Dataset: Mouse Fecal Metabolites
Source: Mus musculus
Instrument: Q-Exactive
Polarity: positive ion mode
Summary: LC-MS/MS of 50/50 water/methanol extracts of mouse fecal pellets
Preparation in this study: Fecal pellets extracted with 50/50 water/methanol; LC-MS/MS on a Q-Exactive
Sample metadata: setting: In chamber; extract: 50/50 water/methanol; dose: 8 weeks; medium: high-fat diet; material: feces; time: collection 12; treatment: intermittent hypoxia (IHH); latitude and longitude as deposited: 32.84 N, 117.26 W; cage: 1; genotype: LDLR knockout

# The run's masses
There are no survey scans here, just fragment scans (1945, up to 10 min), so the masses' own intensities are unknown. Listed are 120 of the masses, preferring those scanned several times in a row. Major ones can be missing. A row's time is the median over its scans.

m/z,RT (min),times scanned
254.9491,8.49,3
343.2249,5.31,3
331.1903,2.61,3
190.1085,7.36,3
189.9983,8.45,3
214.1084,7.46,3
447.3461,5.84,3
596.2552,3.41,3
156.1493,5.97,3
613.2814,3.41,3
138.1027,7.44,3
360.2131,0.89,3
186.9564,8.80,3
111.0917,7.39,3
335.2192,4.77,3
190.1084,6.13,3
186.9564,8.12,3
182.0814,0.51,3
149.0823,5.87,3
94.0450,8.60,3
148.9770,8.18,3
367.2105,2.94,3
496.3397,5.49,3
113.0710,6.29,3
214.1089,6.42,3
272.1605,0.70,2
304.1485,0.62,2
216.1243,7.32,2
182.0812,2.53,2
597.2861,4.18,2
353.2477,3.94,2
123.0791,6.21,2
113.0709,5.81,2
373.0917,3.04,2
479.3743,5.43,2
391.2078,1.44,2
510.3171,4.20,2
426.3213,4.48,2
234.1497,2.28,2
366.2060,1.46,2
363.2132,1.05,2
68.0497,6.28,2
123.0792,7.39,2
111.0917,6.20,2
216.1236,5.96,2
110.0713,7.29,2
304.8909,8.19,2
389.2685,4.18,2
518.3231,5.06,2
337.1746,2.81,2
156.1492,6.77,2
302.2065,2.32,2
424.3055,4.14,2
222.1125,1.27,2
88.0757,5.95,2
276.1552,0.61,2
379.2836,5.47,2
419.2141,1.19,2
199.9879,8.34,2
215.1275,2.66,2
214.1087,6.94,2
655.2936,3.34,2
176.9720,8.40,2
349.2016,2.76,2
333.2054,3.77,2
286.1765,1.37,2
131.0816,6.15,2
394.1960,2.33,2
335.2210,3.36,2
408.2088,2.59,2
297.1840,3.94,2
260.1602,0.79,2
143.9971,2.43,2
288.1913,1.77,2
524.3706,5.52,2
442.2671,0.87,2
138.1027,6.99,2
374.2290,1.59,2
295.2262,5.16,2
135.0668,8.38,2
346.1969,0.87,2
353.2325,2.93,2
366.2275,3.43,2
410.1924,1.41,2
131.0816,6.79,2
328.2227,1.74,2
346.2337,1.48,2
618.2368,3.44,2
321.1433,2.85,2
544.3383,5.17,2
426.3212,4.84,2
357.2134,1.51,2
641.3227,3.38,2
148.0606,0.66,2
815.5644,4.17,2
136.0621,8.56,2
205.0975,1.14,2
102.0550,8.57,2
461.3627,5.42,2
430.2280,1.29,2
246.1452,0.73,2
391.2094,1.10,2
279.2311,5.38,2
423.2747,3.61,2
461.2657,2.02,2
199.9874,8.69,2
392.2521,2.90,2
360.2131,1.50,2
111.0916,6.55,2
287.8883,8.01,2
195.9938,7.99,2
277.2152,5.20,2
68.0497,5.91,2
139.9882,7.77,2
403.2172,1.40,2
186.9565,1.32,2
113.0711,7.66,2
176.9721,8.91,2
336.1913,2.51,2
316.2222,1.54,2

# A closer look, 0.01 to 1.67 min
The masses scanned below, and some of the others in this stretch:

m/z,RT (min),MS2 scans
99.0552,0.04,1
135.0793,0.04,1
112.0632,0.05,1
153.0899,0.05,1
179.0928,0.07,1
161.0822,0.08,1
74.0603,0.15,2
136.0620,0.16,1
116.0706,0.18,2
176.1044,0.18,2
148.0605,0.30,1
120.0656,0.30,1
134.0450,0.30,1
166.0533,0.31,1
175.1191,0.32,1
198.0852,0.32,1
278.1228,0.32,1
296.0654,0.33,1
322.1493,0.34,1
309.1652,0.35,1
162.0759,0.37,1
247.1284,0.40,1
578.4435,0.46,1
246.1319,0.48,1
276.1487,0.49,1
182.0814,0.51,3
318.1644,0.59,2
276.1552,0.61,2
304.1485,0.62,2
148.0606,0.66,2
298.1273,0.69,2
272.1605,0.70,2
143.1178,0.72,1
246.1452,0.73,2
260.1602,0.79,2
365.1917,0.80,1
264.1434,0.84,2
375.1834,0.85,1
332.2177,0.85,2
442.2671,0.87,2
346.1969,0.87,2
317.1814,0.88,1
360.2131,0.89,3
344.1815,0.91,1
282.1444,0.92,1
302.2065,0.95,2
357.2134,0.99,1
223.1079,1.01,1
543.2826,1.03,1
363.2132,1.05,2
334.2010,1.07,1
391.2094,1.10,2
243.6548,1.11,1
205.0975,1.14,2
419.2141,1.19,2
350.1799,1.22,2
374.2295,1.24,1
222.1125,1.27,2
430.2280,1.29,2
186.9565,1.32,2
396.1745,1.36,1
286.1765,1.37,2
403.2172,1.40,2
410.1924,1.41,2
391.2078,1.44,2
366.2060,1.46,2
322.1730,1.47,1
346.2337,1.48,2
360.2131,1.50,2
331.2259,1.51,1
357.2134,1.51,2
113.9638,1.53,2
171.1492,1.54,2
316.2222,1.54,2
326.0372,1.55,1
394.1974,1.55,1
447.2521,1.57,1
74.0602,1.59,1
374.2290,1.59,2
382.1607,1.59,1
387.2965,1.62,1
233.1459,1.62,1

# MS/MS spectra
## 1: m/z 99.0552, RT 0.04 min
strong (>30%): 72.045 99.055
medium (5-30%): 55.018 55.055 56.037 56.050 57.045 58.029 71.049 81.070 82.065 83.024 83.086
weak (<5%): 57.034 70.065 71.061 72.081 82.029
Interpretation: Ion C4H7N2O+, likely [M+H]+ of C4H6N2O; structure open. (p = 0.89).
Peak assignments:
55.018 = C3H3O+
56.050 = C3H6N+
57.034 = C3H5O+
57.045 = C2H5N2+
58.029 = C2H4NO+
71.061 = C3H7N2+
72.045 = C3H6NO+
82.029 = C4H4NO+
83.024 = C3H3N2O+
99.055 = C4H7N2O+ precursor

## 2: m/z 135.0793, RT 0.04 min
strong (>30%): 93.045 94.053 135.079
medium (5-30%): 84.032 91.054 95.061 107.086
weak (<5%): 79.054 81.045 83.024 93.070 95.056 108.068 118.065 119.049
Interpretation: Ion formula probably C9H11O+. A better scan would help confirm this. Much of the strong signal is not assigned to this ion.

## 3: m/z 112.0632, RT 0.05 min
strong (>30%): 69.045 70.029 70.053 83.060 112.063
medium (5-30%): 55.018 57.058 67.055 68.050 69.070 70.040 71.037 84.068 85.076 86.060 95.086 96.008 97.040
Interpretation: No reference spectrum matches. No formula scored well. Precursor loses CO to 84.068, C2H2O to 70.053. Small ions: 97.040 C4H5N2O+, 83.060 C4H7N2+, 70.029 C3H4NO+, 69.045 C3H5N2+, 68.050 C4H6N+, 67.055 C5H7+, 55.018 C3H3O+.

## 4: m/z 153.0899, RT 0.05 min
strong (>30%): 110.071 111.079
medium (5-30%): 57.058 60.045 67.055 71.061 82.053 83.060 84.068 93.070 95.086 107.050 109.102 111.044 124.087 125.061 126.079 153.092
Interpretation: Ion C9H13O2+, likely [M+H]+ of C9H12O2; structure open. (p = 0.73).
Peak assignments:
67.055 = C5H7+
93.070 = C7H9+
95.086 = C7H11+
107.050 = C7H7O+
109.102 = C8H13+
111.044 = C6H7O2+
111.079 = C7H11O+
153.092 = C9H13O2+ precursor

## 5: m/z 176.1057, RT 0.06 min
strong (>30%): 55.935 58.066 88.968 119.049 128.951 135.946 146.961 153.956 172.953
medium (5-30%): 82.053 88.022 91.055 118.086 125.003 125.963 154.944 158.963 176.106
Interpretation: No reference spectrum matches. No formula scored well. Small ions: 58.066 C3H8N+.

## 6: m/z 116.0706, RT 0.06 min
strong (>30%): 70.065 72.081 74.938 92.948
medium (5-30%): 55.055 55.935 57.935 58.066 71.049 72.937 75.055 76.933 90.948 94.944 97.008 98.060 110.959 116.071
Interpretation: Ion C5H10NO2+, likely [M+H]+ of C5H9NO2; structure open.

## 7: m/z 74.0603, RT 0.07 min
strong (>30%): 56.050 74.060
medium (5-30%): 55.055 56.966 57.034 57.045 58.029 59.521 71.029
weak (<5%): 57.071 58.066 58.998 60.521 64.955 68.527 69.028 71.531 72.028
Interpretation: Ion C3H8NO+, likely [M+H]+ of C3H7NO; structure open. A better scan would help confirm this. (p = 0.89).
Chance of each structure for C3H7NO [M+H]+:
Aminoacetone, CC(=O)CN 0.37
Acetone oxime, CC(C)=NO 0.06
N-Methylacetamide, CNC(C)=O 0.03
3-Aminopropanal, NCCC=O 0.03
other 0.51
Peak assignments:
56.050 = C3H6N+
57.034 = C3H5O+
58.029 = C2H4NO+
74.060 = C3H8NO+ precursor

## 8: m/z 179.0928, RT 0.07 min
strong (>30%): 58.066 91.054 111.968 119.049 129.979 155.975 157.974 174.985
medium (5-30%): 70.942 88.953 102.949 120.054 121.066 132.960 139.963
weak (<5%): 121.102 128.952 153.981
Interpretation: Ion formula probably C8H11N4O+. A better scan would help confirm this.

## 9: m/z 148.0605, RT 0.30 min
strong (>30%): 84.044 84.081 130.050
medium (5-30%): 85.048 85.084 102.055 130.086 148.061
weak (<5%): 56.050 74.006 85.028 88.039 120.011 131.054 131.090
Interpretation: [M+H]+ of C5H9NO4: glutamic acid, NC(CCC(=O)O)C(=O)O. (p = 0.98). Likely class: Carboxylic acids and derivatives.
Chance of each structure for C5H9NO4 [M+H]+:
glutamic acid, NC(CCC(=O)O)C(=O)O 0.98
other 0.02
Peak assignments:
84.044 = C4H6NO+
102.055 = C4H8NO2+
130.050 = C5H8NO3+
148.061 = C5H10NO4+ precursor

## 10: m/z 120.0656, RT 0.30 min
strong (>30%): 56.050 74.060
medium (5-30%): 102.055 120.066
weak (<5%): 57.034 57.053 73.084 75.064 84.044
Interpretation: Ion C4H10NO3+, likely [M+H]+ of C4H9NO3; structure open. (p = 1.00). Likely class: Carboxylic acids and derivatives.
Chance of each structure for C4H9NO3 [M+H]+:
threonine, CC(O)C(N)C(=O)O 0.16
other 0.84
Peak assignments:
56.050 = C3H6N+
74.060 = C3H8NO+
102.055 = C4H8NO2+
120.066 = C4H10NO3+ precursor

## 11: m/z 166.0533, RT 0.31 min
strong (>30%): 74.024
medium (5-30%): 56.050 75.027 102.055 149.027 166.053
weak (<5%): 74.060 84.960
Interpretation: [M+H]+, C5H11NO3S, CS(=O)CCC(N)C(=O)O, Methionine sulfoxide [level 2]. Class: Organic acids and derivatives / Carboxylic acids and derivatives.
Peak assignments:
56.050 = C3H6N+
74.024 = C2H4NO2+
74.060 = C3H8NO+
102.055 = C4H8NO2+ from *CCC(N)C(=O)O
149.027 = C5H9O3S+
166.053 = C5H12NO3S+ precursor

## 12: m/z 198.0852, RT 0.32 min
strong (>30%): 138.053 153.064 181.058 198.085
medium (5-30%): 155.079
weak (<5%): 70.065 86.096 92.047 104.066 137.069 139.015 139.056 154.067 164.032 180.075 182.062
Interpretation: [M+Na]+, C6H13N3O3, NC(=O)NCCCC(N)C(=O)O, Citrulline [level 2]. Compound class: Carboxylic acids and derivatives.
Peak assignments:
92.047 = C4H7NNa+
137.069 = C5H10N2NaO+
138.053 = C5H9NNaO2+
153.064 = C5H10N2NaO2+
155.079 = C5H12N2NaO2+
180.075 = C6H11N3NaO2+
181.058 = C6H10N2NaO3+
198.085 = C6H13N3NaO3+ precursor

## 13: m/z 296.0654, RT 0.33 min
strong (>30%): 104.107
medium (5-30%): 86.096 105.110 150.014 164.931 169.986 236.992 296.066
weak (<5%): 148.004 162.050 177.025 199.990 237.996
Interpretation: [M+K]+ of C8H20NO6P: Glycero-3-phosphocholine, C[N+](C)(C)CCOP(=O)([O-])OCC(O)CO. (p = 0.92). Likely class: Glycerophospholipids.
Chance of each structure for C8H20NO6P [M+K]+:
Glycero-3-phosphocholine, C[N+](C)(C)CCOP(=O)([O-])OCC(O)CO 0.92
other 0.08
Peak assignments:
86.096 = C5H12N+
104.107 = C5H14NO+ choline
236.992 = C5H11KO6P+ from *CCOP(=O)([O-])OCC(O)CO
296.066 = C8H20KNO6P+ precursor

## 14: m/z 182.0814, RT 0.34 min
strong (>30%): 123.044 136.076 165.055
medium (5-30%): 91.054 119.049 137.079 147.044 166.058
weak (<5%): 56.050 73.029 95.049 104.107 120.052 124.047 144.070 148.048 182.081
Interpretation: Putatively Tyrosine (C9H11NO3, [M+H]+): c1(O)ccc(CC(N)C(=O)O)cc1. (Carboxylic acids and derivatives).
Peak assignments:
91.054 = C7H7+
95.049 = C6H7O+
119.049 = C8H7O+
123.044 = C7H7O2+
136.076 = C8H10NO+
147.044 = C9H7O2+
165.055 = C9H9O3+
182.081 = C9H12NO3+ precursor

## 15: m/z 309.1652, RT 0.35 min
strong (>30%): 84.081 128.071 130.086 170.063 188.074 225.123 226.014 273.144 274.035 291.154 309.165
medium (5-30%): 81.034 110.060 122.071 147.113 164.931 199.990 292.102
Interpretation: Formula C12H24N2O7, ion [M+H]+. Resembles fructosyl-lysine (NC(CCCCNCC(=O)C(O)C(O)C(O)CO)C(=O)O) but not peak for peak; possibly an isomer. Belongs to Organic acids and derivatives > Carboxylic acids and derivatives.
Peak assignments:
81.034 = C5H5O+
84.081 = C5H10N+
110.060 = C6H8NO+
128.071 = C6H10NO2+
130.086 = C6H12NO2+
147.113 = C6H15N2O2+
225.123 = C11H17N2O3+
273.144 = C12H21N2O5+
291.154 = C12H23N2O6+
309.165 = C12H25N2O7+ precursor

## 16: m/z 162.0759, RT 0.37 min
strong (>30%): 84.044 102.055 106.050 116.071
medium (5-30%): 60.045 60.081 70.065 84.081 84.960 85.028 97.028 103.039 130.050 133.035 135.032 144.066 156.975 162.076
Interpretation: Ion C6H12NO4+, likely [M+H]+ of C6H11NO4; structure open. (p = 0.98).
Chance of each structure for C6H11NO4 [M+H]+:
Glutamic acid gamma methyl ester, COC(=O)CCC(N)C(=O)O 0.11
Aminoadipate, NC(CCCC(=O)O)C(=O)O 0.06
other 0.83
Peak assignments:
60.045 = C2H6NO+
60.081 = C3H10N+
70.065 = C4H8N+
84.044 = C4H6NO+
84.081 = C5H10N+
85.028 = C4H5O2+
97.028 = C5H5O2+
102.055 = C4H8NO2+
103.039 = C4H7O3+
106.050 = C3H8NO3+
116.071 = C5H10NO2+
130.050 = C5H8NO3+
144.066 = C6H10NO3+
162.076 = C6H12NO4+ precursor

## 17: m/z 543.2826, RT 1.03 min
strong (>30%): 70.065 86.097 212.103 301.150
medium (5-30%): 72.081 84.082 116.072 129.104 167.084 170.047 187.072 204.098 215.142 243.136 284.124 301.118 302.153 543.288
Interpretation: Ion C23H39N6O9+, likely [M+H]+ of C23H38N6O9; structure open. (p = 0.90).
Peak assignments:
70.065 = C4H8N+
72.081 = C4H10N+
84.082 = C5H10N+
86.097 = C5H12N+
116.072 = C5H10NO2+
204.098 = C7H14N3O4+
212.103 = C9H14N3O3+
284.124 = C12H18N3O5+

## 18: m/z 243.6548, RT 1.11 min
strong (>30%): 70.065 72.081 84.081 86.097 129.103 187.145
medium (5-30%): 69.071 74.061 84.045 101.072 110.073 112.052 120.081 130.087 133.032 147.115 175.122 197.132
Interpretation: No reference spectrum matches. No formula scored well.

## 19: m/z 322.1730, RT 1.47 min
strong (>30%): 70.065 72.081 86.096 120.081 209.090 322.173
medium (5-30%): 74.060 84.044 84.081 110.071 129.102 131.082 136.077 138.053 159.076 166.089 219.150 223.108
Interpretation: Tentatively Val-Phe-Gly, CC(C)C(N)C(=O)NC(Cc1ccccc1)C(=O)NCC(=O)O or a related isomer (C16H23N3O4, [M+H]+). A better scan would help confirm this. (p = 0.56).
Peak assignments:
70.065 = C4H8N+
72.081 = C4H10N+
74.060 = C3H8NO+
84.044 = C4H6NO+
84.081 = C5H10N+
86.096 = C5H12N+
110.071 = C5H8N3+
120.081 = C8H10N+
129.102 = C6H13N2O+
131.082 = C5H11N2O2+
159.076 = C6H11N2O3+
219.150 = C13H19N2O+
223.108 = C11H15N2O3+
322.173 = C16H24N3O4+ precursor

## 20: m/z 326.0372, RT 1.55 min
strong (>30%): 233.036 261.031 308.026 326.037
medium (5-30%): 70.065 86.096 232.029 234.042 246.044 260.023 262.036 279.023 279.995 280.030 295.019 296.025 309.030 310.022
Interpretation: Likely Urothion, CSc1c(C(O)CO)sc2nc3nc(N)[nH]c(=O)c3nc12 (C11H11N5O3S2, [M+H]+). (p = 0.77). Likely class: Pteridines and derivatives.
Chance of each structure for C11H11N5O3S2 [M+H]+:
Urothion, CSc1c(C(O)CO)sc2nc3nc(N)[nH]c(=O)c3nc12 0.77
other 0.23
Peak assignments:
70.065 = C4H8N+
232.029 = C9H6N5OS+
246.044 = C10H8N5OS+
260.023 = C10H6N5O2S+
279.995 = C9H6N5O2S2+
280.030 = C10H10N5OS2+
296.025 = C10H10N5O2S2+
308.026 = C11H10N5O2S2+
326.037 = C11H12N5O3S2+ precursor

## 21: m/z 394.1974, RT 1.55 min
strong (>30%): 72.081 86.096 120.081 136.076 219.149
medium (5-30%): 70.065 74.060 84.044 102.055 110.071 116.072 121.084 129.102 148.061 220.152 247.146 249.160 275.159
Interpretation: Tentatively Val-Phe-Glu, CC(C)C(N)C(=O)NC(Cc1ccccc1)C(=O)NC(CCC(=O)O)C(=O)O or a related isomer (C19H27N3O6, [M+H]+). (p = 0.55).
Peak assignments:
70.065 = C4H8N+
72.081 = C4H10N+
74.060 = C3H8NO+
84.044 = C4H6NO+
86.096 = C5H12N+
102.055 = C4H8NO2+
110.071 = C5H8N3+
120.081 = C8H10N+
129.102 = C6H13N2O+
136.076 = C8H10NO+
148.061 = C5H10NO4+
219.149 = C13H19N2O+
247.146 = C14H19N2O2+
249.160 = C14H21N2O2+
275.159 = C12H23N2O5+

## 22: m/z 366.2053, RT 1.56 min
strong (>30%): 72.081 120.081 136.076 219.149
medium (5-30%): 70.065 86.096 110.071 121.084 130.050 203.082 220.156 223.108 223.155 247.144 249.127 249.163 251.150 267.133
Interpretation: Tentatively Val-Phe-Thr, CC(C)C(N)C(=O)NC(Cc1ccccc1)C(=O)NC(C(=O)O)C(C)O or a related isomer (C18H27N3O5, [M+H]+). (p = 0.69). Likely class: Polypeptides.
Peak assignments:
70.065 = C4H8N+
72.081 = C4H10N+
86.096 = C5H12N+
110.071 = C5H8N3+
120.081 = C8H10N+
130.050 = C5H8NO3+
136.076 = C8H10NO+
203.082 = C11H11N2O2+
219.149 = C13H19N2O+
220.156 = C10H22NO4+
223.108 = C11H15N2O3+
223.155 = C10H23O5+
247.144 = C14H19N2O2+
267.133 = C13H19N2O4+

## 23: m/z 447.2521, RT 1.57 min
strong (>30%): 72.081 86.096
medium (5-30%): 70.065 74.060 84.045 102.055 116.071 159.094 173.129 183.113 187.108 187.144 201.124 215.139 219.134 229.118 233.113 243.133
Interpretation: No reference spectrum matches. Candidate ion formulas, none certain: C21H39N2O6S+, score 0.23; C24H35N2O6+, score 0.17. Small ions: 116.071 C5H10NO2+, 102.055 C4H8NO2+, 86.096 C5H12N+, 84.045 C4H6NO+, 74.060 C3H8NO+, 72.081 C4H10N+, 70.065 C4H8N+. Often a marker: 86.096 (leucine or isoleucine immonium), 70.065 (proline immonium); isomers are possible.

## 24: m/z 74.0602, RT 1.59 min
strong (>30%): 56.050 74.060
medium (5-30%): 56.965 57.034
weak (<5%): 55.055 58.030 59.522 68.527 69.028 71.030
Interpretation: Ion C3H8NO+, likely [M+H]+ of C3H7NO; structure open. (p = 0.99).
Chance of each structure for C3H7NO [M+H]+:
Aminoacetone, CC(=O)CN 0.27
Propanamide, CCC(N)=O 0.04
3-Aminopropanal, NCCC=O 0.03
other 0.66
Peak assignments:
56.050 = C3H6N+
57.034 = C3H5O+
58.030 = C2H4NO+
74.060 = C3H8NO+ precursor

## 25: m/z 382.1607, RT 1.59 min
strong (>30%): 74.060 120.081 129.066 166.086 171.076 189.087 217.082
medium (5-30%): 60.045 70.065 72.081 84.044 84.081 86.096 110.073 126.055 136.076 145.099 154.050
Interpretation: Ion C17H24N3O7+, likely [M+H]+ of C17H23N3O7; structure open. (p = 0.99). Likely class: Polypeptides.
Chance of each structure for C17H23N3O7 [M+H]+:
Thr-Asp-Phe, CC(O)C(N)C(=O)NC(CC(=O)O)C(=O)NC(Cc1ccccc1)C(=O)O 0.13
Asp-Thr-Phe, CC(O)C(NC(=O)C(N)CC(=O)O)C(=O)NC(Cc1ccccc1)C(=O)O 0.05
other 0.82
Peak assignments:
60.045 = C2H6NO+
70.065 = C4H8N+
72.081 = C4H10N+
74.060 = C3H8NO+
84.044 = C4H6NO+
84.081 = C5H10N+
86.096 = C5H12N+
120.081 = C8H10N+
126.055 = C6H8NO2+
129.066 = C5H9N2O2+
136.076 = C8H10NO+
154.050 = C7H8NO3+
166.086 = C9H12NO2+
171.076 = C7H11N2O3+
189.087 = C7H13N2O4+
217.082 = C8H13N2O5+

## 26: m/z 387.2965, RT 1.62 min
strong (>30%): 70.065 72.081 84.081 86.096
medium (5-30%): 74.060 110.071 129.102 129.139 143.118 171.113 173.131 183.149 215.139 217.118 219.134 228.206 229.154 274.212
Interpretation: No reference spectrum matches. Candidate ion formulas, none certain: C19H39N4O4+, score 0.21. Small ions: 129.139 C7H17N2+, 86.096 C5H12N+, 84.081 C5H10N+, 74.060 C3H8NO+, 72.081 C4H10N+, 70.065 C4H8N+. Often a marker: 86.096 (leucine or isoleucine immonium), 84.081 (lysine or pipecolate immonium), 70.065 (proline immonium); isomers are possible.

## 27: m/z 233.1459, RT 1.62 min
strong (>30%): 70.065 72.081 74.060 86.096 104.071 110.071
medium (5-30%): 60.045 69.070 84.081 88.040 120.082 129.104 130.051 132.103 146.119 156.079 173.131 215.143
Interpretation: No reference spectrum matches. No formula scored well. Small ions: 60.045 C2H6NO+.

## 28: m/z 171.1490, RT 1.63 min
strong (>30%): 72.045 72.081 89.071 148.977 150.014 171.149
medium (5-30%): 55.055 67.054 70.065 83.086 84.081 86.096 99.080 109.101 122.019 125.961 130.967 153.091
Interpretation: Tentatively 3-Cyclohexyl-1,1-dimethylurea, CN(C)C(=O)NC1CCCCC1 (C9H18N2O, [M+H]+). (p = 0.59).
Chance of each structure for C9H18N2O [M+H]+:
3-Cyclohexyl-1,1-dimethylurea, CN(C)C(=O)NC1CCCCC1 0.59
other 0.41
Peak assignments:
55.055 = C4H7+
67.054 = C5H7+
70.065 = C4H8N+
72.045 = C3H6NO+
72.081 = C4H10N+
83.086 = C6H11+
84.081 = C5H10N+
86.096 = C5H12N+
89.071 = C3H9N2O+
99.080 = C6H11O+
109.101 = C8H13+
171.149 = C9H19N2O+ precursor

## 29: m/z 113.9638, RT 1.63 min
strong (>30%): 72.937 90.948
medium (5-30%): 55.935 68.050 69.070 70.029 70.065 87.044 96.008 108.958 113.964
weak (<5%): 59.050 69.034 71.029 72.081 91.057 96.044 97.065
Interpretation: Reads as iron adduct ion (FeC2H4NO+). (p = 0.97)

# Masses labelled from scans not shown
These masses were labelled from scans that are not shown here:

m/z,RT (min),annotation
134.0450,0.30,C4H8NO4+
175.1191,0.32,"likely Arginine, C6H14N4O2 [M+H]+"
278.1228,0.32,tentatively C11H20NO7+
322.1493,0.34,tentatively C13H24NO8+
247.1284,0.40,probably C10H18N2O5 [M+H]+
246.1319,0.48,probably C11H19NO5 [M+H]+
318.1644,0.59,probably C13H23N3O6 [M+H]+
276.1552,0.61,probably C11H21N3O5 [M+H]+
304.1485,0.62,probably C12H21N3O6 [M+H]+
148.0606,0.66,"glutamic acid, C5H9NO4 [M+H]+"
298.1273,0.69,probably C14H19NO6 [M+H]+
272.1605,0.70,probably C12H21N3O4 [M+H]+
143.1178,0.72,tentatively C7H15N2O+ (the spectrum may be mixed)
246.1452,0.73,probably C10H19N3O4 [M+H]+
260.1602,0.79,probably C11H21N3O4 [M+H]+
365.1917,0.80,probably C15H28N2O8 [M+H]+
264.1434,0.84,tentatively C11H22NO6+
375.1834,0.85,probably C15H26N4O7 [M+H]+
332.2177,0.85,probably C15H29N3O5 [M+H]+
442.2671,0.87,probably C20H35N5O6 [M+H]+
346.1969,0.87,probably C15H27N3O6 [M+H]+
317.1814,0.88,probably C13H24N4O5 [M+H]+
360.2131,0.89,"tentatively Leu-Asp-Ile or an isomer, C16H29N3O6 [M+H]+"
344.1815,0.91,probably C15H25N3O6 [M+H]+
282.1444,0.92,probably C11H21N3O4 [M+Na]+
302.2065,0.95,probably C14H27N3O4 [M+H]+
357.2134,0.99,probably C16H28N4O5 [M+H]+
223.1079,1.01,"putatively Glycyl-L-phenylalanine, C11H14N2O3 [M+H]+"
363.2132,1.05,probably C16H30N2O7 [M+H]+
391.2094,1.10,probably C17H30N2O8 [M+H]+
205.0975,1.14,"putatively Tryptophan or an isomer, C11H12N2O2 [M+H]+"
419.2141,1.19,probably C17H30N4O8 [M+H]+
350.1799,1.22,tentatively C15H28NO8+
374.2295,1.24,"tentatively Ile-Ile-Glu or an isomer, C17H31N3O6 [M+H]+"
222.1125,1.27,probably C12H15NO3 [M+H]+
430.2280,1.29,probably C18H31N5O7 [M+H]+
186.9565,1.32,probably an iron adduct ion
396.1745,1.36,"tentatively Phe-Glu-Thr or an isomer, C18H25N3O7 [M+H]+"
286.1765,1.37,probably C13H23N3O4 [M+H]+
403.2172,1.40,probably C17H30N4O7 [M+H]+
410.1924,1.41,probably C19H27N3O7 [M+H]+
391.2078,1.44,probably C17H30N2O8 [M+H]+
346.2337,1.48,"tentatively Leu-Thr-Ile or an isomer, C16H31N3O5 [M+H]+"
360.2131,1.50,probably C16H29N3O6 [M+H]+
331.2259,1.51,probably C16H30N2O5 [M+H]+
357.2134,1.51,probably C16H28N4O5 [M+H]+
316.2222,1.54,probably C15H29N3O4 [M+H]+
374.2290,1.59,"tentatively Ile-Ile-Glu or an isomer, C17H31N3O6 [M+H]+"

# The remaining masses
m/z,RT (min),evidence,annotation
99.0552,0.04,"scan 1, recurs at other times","probably C4H6N2O [M+H]+ (perhaps background, or a peak's tail)"
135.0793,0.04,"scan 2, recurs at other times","tentatively C9H11O+ (the spectrum may be mixed) (perhaps background, or a peak's tail)"
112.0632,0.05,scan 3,unlabelled
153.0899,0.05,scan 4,probably C9H12O2 [M+H]+
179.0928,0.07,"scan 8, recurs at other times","tentatively C8H11N4O+ (perhaps background, or a peak's tail)"
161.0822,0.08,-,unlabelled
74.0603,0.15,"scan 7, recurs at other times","probably C3H7NO [M+H]+ (perhaps background, or a peak's tail)"
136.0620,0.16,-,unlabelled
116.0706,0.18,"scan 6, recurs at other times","probably C5H9NO2 [M+H]+ (perhaps background, or a peak's tail)"
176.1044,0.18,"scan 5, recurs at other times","unlabelled (perhaps background, or a peak's tail)"
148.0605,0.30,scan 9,"glutamic acid, C5H9NO4 [M+H]+"
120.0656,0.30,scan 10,probably C4H9NO3 [M+H]+
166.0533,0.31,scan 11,"putatively Methionine sulfoxide, C5H11NO3S [M+H]+"
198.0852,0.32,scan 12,"putatively Citrulline, C6H13N3O3 [M+Na]+"
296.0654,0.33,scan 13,"Glycero-3-phosphocholine, C8H20NO6P [M+K]+"
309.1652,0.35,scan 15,"tentatively fructosyl-lysine or an isomer, C12H24N2O7 [M+H]+"
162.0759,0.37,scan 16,probably C6H11NO4 [M+H]+
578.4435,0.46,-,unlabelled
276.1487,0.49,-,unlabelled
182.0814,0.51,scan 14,"putatively Tyrosine, C9H11NO3 [M+H]+"
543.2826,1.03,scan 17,probably C23H38N6O9 [M+H]+
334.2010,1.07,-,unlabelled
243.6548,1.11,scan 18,unlabelled
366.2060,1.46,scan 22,"tentatively Val-Phe-Thr or an isomer, C18H27N3O5 [M+H]+"
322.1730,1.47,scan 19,"tentatively Val-Phe-Gly or an isomer, C16H23N3O4 [M+H]+"
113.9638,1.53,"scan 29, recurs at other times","probably an iron adduct ion (perhaps background, or a peak's tail)"
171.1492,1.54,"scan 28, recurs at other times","tentatively 3-Cyclohexyl-1,1-dimethylurea, C9H18N2O [M+H]+ (perhaps background, or a peak's tail)"
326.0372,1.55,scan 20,"likely Urothion, C11H11N5O3S2 [M+H]+"
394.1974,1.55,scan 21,"tentatively Val-Phe-Glu or an isomer, C19H27N3O6 [M+H]+"
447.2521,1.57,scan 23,unlabelled
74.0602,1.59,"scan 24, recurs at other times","probably C3H7NO [M+H]+ (perhaps background, or a peak's tail)"
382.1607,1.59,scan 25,probably C17H23N3O7 [M+H]+
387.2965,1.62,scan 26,unlabelled
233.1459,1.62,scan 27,unlabelled